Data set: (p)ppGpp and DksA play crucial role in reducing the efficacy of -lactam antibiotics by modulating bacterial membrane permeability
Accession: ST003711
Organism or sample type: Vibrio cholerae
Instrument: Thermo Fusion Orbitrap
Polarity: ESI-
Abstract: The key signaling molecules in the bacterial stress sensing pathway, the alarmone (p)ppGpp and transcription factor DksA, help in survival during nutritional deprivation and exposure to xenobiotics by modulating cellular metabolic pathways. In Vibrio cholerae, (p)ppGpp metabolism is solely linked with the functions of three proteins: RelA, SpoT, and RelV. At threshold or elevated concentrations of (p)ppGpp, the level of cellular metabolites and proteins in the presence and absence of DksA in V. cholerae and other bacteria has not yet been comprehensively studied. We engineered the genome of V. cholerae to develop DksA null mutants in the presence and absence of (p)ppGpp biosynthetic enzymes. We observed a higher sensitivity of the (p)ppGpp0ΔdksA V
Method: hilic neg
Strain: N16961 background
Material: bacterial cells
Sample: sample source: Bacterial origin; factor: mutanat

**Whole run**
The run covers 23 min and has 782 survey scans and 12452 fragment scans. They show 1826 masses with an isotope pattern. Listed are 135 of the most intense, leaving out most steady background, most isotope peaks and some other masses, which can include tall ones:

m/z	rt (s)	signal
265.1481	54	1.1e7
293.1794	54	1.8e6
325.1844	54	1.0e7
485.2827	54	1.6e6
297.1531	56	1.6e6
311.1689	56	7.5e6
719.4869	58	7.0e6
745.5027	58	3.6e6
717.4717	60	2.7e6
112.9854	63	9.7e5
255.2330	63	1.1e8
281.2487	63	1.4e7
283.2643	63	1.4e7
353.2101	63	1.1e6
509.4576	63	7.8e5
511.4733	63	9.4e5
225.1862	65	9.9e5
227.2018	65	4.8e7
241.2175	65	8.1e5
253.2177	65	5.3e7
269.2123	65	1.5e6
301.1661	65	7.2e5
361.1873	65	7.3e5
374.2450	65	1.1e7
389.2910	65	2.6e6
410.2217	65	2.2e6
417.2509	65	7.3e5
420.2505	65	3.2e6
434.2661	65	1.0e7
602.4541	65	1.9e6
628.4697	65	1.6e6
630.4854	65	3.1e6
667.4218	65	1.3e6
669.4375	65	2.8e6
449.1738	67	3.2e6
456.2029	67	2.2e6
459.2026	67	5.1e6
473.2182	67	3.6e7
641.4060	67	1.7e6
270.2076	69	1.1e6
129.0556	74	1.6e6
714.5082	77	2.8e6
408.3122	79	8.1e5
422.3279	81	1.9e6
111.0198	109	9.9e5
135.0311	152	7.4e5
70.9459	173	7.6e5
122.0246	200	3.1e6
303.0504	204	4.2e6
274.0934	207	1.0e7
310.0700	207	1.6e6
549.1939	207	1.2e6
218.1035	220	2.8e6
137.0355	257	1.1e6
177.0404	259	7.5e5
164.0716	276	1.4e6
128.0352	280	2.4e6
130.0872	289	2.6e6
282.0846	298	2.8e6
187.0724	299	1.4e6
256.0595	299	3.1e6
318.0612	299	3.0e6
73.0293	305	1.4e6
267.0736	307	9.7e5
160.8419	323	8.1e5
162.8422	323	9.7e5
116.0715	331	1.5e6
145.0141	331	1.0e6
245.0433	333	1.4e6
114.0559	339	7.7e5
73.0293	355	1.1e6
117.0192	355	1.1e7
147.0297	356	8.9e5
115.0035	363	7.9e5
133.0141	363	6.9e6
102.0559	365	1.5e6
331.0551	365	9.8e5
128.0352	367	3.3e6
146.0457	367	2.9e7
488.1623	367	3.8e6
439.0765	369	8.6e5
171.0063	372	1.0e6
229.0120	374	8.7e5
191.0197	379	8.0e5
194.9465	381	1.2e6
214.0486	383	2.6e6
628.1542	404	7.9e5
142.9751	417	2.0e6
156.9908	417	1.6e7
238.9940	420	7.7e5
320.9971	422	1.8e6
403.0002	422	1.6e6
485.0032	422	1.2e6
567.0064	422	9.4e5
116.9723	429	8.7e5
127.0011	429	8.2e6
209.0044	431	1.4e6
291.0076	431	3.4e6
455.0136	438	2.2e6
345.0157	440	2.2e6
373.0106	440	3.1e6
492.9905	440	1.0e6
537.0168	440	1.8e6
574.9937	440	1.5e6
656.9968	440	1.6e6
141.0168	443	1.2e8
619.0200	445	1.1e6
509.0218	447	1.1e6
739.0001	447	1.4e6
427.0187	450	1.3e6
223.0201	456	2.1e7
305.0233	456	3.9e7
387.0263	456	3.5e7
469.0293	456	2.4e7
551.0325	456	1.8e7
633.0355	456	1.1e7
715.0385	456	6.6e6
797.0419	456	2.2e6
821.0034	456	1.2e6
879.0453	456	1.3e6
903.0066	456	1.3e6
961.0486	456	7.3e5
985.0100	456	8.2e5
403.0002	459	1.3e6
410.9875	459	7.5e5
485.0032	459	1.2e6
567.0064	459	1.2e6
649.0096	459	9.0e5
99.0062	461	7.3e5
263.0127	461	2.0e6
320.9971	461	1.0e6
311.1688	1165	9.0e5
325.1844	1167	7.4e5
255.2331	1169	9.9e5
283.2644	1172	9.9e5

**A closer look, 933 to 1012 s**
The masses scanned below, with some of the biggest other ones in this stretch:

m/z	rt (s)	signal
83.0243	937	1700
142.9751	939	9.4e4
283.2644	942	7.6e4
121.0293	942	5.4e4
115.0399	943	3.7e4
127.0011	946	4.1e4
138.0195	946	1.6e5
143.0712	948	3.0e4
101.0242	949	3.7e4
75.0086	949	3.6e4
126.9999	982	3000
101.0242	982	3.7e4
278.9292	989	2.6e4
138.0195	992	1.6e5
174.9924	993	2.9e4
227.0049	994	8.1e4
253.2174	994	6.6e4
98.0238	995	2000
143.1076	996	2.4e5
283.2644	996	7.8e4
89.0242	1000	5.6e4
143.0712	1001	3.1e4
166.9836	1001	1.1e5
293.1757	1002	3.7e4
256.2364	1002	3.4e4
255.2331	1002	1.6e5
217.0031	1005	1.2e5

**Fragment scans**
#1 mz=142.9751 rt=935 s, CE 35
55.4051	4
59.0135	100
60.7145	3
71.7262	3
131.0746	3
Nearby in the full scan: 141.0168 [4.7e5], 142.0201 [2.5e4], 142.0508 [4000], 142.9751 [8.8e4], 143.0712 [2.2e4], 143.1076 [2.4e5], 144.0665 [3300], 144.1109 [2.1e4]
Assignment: Tentative composition C2H4ClO5-. Another ion of the same compound would help confirm this. The spectrum may be mixed.

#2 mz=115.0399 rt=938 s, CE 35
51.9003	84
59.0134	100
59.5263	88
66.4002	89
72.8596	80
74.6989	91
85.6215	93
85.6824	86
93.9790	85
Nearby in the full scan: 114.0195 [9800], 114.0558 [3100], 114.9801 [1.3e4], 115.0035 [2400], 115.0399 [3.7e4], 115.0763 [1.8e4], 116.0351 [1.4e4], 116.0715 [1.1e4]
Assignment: Composition C5H7O3-; not identified further. A better scan would help confirm this. Much of the strong signal is not assigned to this ion. The spectrum may be mixed.

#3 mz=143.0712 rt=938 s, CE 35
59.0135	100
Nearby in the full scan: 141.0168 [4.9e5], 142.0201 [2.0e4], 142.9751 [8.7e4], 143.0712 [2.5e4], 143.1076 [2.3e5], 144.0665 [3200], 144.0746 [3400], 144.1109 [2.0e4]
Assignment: Likely formula C7H12O3 ([M-H]-, ion C7H11O3-). A better scan would help confirm this. The spectrum may be mixed.
Annotated peaks:
59.0135 C2H3O2- (C5H8O lost)

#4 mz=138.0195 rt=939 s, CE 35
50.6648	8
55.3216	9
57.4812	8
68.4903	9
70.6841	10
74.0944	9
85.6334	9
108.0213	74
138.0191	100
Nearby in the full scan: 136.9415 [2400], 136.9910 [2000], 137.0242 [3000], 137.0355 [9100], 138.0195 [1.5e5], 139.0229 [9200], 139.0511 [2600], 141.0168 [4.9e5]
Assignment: Likely formula C6H5NO3 ([M-H]-, ion C6H4NO3-).

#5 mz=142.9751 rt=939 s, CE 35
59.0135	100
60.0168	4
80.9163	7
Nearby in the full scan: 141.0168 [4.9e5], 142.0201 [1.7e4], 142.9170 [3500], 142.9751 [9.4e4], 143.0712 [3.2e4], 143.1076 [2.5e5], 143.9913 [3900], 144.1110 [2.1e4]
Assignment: Tentative composition C2H4ClO5-. Another ion of the same compound would help confirm this. The spectrum may be mixed.

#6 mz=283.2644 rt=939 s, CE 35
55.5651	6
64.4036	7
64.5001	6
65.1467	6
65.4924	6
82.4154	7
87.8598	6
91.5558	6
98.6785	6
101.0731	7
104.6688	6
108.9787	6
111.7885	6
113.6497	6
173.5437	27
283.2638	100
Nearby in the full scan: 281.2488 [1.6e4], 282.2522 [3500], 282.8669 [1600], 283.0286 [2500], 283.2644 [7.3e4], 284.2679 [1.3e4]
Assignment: Tentative composition C18H35O2-. A better scan would help confirm this.

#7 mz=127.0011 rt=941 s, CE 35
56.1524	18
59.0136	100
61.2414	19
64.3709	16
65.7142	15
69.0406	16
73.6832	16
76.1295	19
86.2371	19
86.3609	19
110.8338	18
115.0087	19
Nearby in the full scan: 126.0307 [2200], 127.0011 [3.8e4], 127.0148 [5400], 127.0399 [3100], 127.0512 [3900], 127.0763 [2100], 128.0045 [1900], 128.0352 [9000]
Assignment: Tentative composition C3H4NaO4-. Another ion of the same compound would help confirm this. Much of the strong signal is not assigned to this ion.

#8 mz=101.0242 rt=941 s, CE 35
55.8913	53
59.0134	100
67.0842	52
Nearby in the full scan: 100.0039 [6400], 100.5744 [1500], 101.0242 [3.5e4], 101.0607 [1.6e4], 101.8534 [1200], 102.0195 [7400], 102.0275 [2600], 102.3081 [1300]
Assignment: Composition C4H5O3-; not identified further. A better scan would help confirm this.

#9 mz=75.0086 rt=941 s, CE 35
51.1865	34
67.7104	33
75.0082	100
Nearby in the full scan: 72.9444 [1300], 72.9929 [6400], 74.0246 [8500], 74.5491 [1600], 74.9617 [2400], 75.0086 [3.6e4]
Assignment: Composition C2H3O3-; not identified further. A better scan would help confirm this.

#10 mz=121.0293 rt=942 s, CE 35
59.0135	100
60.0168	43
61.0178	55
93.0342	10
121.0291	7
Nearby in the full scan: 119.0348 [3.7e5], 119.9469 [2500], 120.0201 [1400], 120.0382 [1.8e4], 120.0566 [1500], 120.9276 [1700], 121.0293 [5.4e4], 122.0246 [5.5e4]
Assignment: Likely formula C7H6O2 ([M-H]-, ion C7H5O2-).

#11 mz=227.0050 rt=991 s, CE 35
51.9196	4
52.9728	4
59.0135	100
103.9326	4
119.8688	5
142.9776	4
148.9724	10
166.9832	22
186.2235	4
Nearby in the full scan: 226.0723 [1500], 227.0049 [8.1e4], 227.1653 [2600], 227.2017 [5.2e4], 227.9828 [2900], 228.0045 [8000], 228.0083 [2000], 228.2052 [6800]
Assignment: Formula candidates: C6H11O5S2-, score 0.23. Precursor loses C2H4O2 to 166.9832.

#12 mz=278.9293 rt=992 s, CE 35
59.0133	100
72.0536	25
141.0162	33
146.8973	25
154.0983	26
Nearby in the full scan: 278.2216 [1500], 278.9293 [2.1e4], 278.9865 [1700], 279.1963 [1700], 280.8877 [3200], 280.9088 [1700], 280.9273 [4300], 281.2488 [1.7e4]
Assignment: Reads as salt cluster ion (C4H6O8ClNaK-). A better scan would help confirm this.

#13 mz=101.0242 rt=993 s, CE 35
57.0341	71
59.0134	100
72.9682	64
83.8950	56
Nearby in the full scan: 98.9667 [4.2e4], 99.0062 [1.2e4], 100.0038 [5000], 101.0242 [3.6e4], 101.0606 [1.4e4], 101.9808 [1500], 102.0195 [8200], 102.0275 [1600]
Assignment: Tentative composition C4H5O3-.
Annotated peaks:
59.0134 C2H3O2- (C2H2O lost)
57.0341 C3H5O- (CO2 lost)

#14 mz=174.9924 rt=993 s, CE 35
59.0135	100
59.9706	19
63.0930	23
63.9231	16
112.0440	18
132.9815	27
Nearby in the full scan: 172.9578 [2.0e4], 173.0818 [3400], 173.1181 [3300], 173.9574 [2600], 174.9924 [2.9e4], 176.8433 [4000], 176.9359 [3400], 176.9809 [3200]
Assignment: Precursor loses C2H2O to 132.9815.

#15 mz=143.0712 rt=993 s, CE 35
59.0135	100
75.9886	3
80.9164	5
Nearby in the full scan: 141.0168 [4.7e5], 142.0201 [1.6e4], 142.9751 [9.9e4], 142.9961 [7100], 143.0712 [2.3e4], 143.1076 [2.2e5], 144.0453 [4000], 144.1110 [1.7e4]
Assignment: Likely formula C7H12O3 ([M-H]-, ion C7H11O3-). The spectrum may be mixed.
Annotated peaks:
59.0135 C2H3O2- (C5H8O lost)

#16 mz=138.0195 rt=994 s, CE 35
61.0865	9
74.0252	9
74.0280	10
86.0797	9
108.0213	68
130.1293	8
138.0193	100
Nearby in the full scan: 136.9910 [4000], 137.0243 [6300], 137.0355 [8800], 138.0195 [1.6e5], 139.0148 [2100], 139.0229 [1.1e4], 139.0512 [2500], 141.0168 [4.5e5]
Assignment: Likely formula C6H5NO3 ([M-H]-, ion C6H4NO3-).

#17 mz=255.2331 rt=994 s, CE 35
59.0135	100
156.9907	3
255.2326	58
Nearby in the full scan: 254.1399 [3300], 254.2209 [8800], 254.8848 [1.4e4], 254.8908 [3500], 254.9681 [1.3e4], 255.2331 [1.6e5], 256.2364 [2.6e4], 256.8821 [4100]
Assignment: Likely formula C16H32O2 ([M-H]-, ion C16H31O2-).
Annotated peaks:
255.2326 C16H31O2- precursor
59.0135 C2H3O2-
Chance of each structure for C16H32O2 [M-H]-:
25% Tetradecyl acetate, CCCCCCCCCCCCCCOC(C)=O
3% tetradecan-2-yl acetate, CCCCCCCCCCCCC(C)OC(C)=O
72% none of these

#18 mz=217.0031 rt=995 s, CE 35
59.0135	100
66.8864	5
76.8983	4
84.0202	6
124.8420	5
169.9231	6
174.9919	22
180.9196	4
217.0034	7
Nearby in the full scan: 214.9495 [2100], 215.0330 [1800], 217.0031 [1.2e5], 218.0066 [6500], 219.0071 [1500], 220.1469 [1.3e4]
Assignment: Formula candidates: C4H11O6P2-, score 0.09. Precursor loses C2H2O to 174.9919.

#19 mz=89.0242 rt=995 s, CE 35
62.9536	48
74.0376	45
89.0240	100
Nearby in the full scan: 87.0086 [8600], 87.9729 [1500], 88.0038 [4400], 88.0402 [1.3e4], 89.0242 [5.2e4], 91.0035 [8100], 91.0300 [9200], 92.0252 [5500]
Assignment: Composition C3H5O3-; not identified further. A better scan would help confirm this.

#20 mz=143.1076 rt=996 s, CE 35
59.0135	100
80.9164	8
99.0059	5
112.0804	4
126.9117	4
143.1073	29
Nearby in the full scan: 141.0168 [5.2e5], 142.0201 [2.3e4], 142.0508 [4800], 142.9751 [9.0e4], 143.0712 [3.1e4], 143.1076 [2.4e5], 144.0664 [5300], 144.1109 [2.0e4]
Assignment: Likely formula C8H16O2 ([M-H]-, ion C8H15O2-).
Annotated peaks:
143.1073 C8H15O2- precursor
59.0135 C2H3O2- (C6H12 lost)
Chance of each structure for C8H16O2 [M-H]-:
33% octanoate, CCCCCCCC(=O)O
4% Hexyl acetate, CCCCCCOC(C)=O
63% none of these

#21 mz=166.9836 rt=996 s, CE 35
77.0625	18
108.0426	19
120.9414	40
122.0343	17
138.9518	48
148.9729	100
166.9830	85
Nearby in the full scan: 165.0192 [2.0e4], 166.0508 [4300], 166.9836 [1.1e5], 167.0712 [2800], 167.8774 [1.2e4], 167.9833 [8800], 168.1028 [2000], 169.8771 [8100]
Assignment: Reads as inorganic or metal-containing ion. A better scan would help confirm this.

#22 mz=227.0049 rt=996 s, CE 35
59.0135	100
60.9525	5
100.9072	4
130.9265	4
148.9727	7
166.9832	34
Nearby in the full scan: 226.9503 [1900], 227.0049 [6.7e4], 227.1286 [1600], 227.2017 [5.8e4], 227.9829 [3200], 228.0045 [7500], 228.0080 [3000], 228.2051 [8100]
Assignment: Formula candidates: C6H11O5S2-, score 0.53. Top candidate: [M-H]- of C6H12O5S2. Assuming C6H11O5S2-: assigned ions: 166.9832 C4H7O3S2-, 148.9727 C4H5O2S2-, 59.0135 C2H3O2-. Precursor loses C2H4O2 to 166.9832.

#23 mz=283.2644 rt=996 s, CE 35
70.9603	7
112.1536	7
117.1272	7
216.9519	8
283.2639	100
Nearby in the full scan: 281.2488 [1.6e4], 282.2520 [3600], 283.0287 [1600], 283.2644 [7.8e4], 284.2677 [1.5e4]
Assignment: Tentative composition C18H35O2-.

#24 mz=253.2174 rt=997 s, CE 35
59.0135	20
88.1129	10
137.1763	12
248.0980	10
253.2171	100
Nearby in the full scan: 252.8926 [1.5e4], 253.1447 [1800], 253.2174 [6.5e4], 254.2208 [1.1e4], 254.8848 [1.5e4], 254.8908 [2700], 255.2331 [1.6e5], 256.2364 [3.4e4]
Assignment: Tentative composition C16H29O2-.

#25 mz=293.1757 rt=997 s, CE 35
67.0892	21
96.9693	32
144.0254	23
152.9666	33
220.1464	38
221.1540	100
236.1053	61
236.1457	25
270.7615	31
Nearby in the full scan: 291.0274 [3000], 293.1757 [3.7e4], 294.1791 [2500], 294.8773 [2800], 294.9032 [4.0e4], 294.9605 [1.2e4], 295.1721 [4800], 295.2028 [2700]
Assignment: Composition C17H25O4-; not identified further. A better scan would help confirm this.
Annotated peaks:
236.1053 C13H16O4-•
221.1540 C14H21O2- (C3H4O2 lost)
220.1464 C14H20O2-•

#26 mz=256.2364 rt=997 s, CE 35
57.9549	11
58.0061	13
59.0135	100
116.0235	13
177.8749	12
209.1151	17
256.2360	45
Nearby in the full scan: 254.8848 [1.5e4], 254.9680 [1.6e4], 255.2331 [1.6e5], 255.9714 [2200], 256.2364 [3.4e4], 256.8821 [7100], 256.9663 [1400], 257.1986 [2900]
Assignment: Likely formula C16H32O2 ([M-H]-, ion C16H31O2-). The selected precursor is its M+1 isotope peak.

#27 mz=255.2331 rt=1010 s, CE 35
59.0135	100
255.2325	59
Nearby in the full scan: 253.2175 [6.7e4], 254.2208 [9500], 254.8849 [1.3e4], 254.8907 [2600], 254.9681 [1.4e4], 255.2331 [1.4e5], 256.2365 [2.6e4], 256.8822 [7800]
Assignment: Likely formula C16H32O2 ([M-H]-, ion C16H31O2-).
Annotated peaks:
255.2325 C16H31O2- precursor
59.0135 C2H3O2-
Chance of each structure for C16H32O2 [M-H]-:
13% Tetradecyl acetate, CCCCCCCCCCCCCCOC(C)=O
87% none of these

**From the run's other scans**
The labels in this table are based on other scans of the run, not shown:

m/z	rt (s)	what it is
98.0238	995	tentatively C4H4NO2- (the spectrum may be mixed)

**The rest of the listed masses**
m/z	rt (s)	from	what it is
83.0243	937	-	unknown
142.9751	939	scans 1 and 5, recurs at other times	tentatively C2H4ClO5- (the spectrum may be mixed) (perhaps background, or a peak's tail)
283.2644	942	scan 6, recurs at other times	tentatively C18H35O2- (perhaps background, or a peak's tail)
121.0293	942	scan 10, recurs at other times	probably C7H6O2 [M-H]- (perhaps background, or a peak's tail)
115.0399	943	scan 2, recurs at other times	probably C5H7O3- (the spectrum may be mixed) (perhaps background, or a peak's tail)
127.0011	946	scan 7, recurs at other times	tentatively C3H4NaO4- (the spectrum may be mixed) (perhaps background, or a peak's tail)
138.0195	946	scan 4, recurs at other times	probably C6H5NO3 [M-H]- (perhaps background, or a peak's tail)
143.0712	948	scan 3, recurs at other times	probably C7H12O3 [M-H]- (the spectrum may be mixed) (perhaps background, or a peak's tail)
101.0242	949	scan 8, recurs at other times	probably C4H5O3- (perhaps background, or a peak's tail)
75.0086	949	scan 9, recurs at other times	probably C2H3O3- (perhaps background, or a peak's tail)
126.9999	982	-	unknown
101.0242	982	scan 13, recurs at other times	tentatively C4H5O3- (perhaps background, or a peak's tail)
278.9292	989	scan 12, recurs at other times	probably a salt cluster ion (perhaps background, or a peak's tail)
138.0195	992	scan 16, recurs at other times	probably C6H5NO3 [M-H]- (perhaps background, or a peak's tail)
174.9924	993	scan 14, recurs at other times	unknown (perhaps background, or a peak's tail)
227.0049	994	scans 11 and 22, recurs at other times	unknown (perhaps background, or a peak's tail)
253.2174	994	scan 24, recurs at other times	tentatively C16H29O2- (perhaps background, or a peak's tail)
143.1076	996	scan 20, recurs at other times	probably C8H16O2 [M-H]- (perhaps background, or a peak's tail)
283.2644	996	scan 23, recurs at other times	tentatively C18H35O2- (perhaps background, or a peak's tail)
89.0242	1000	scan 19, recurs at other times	probably C3H5O3- (perhaps background, or a peak's tail)
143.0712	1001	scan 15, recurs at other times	probably C7H12O3 [M-H]- (the spectrum may be mixed) (perhaps background, or a peak's tail)
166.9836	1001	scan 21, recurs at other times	probably an inorganic or metal-containing ion (perhaps background, or a peak's tail)
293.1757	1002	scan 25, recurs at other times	probably C17H25O4- (perhaps background, or a peak's tail)
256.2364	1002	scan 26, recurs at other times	perhaps an isotope peak of C16H31O2- (perhaps background, or a peak's tail)
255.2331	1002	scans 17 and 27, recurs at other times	probably C16H32O2 [M-H]- (perhaps background, or a peak's tail)
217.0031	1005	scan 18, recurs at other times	unknown (perhaps background, or a peak's tail)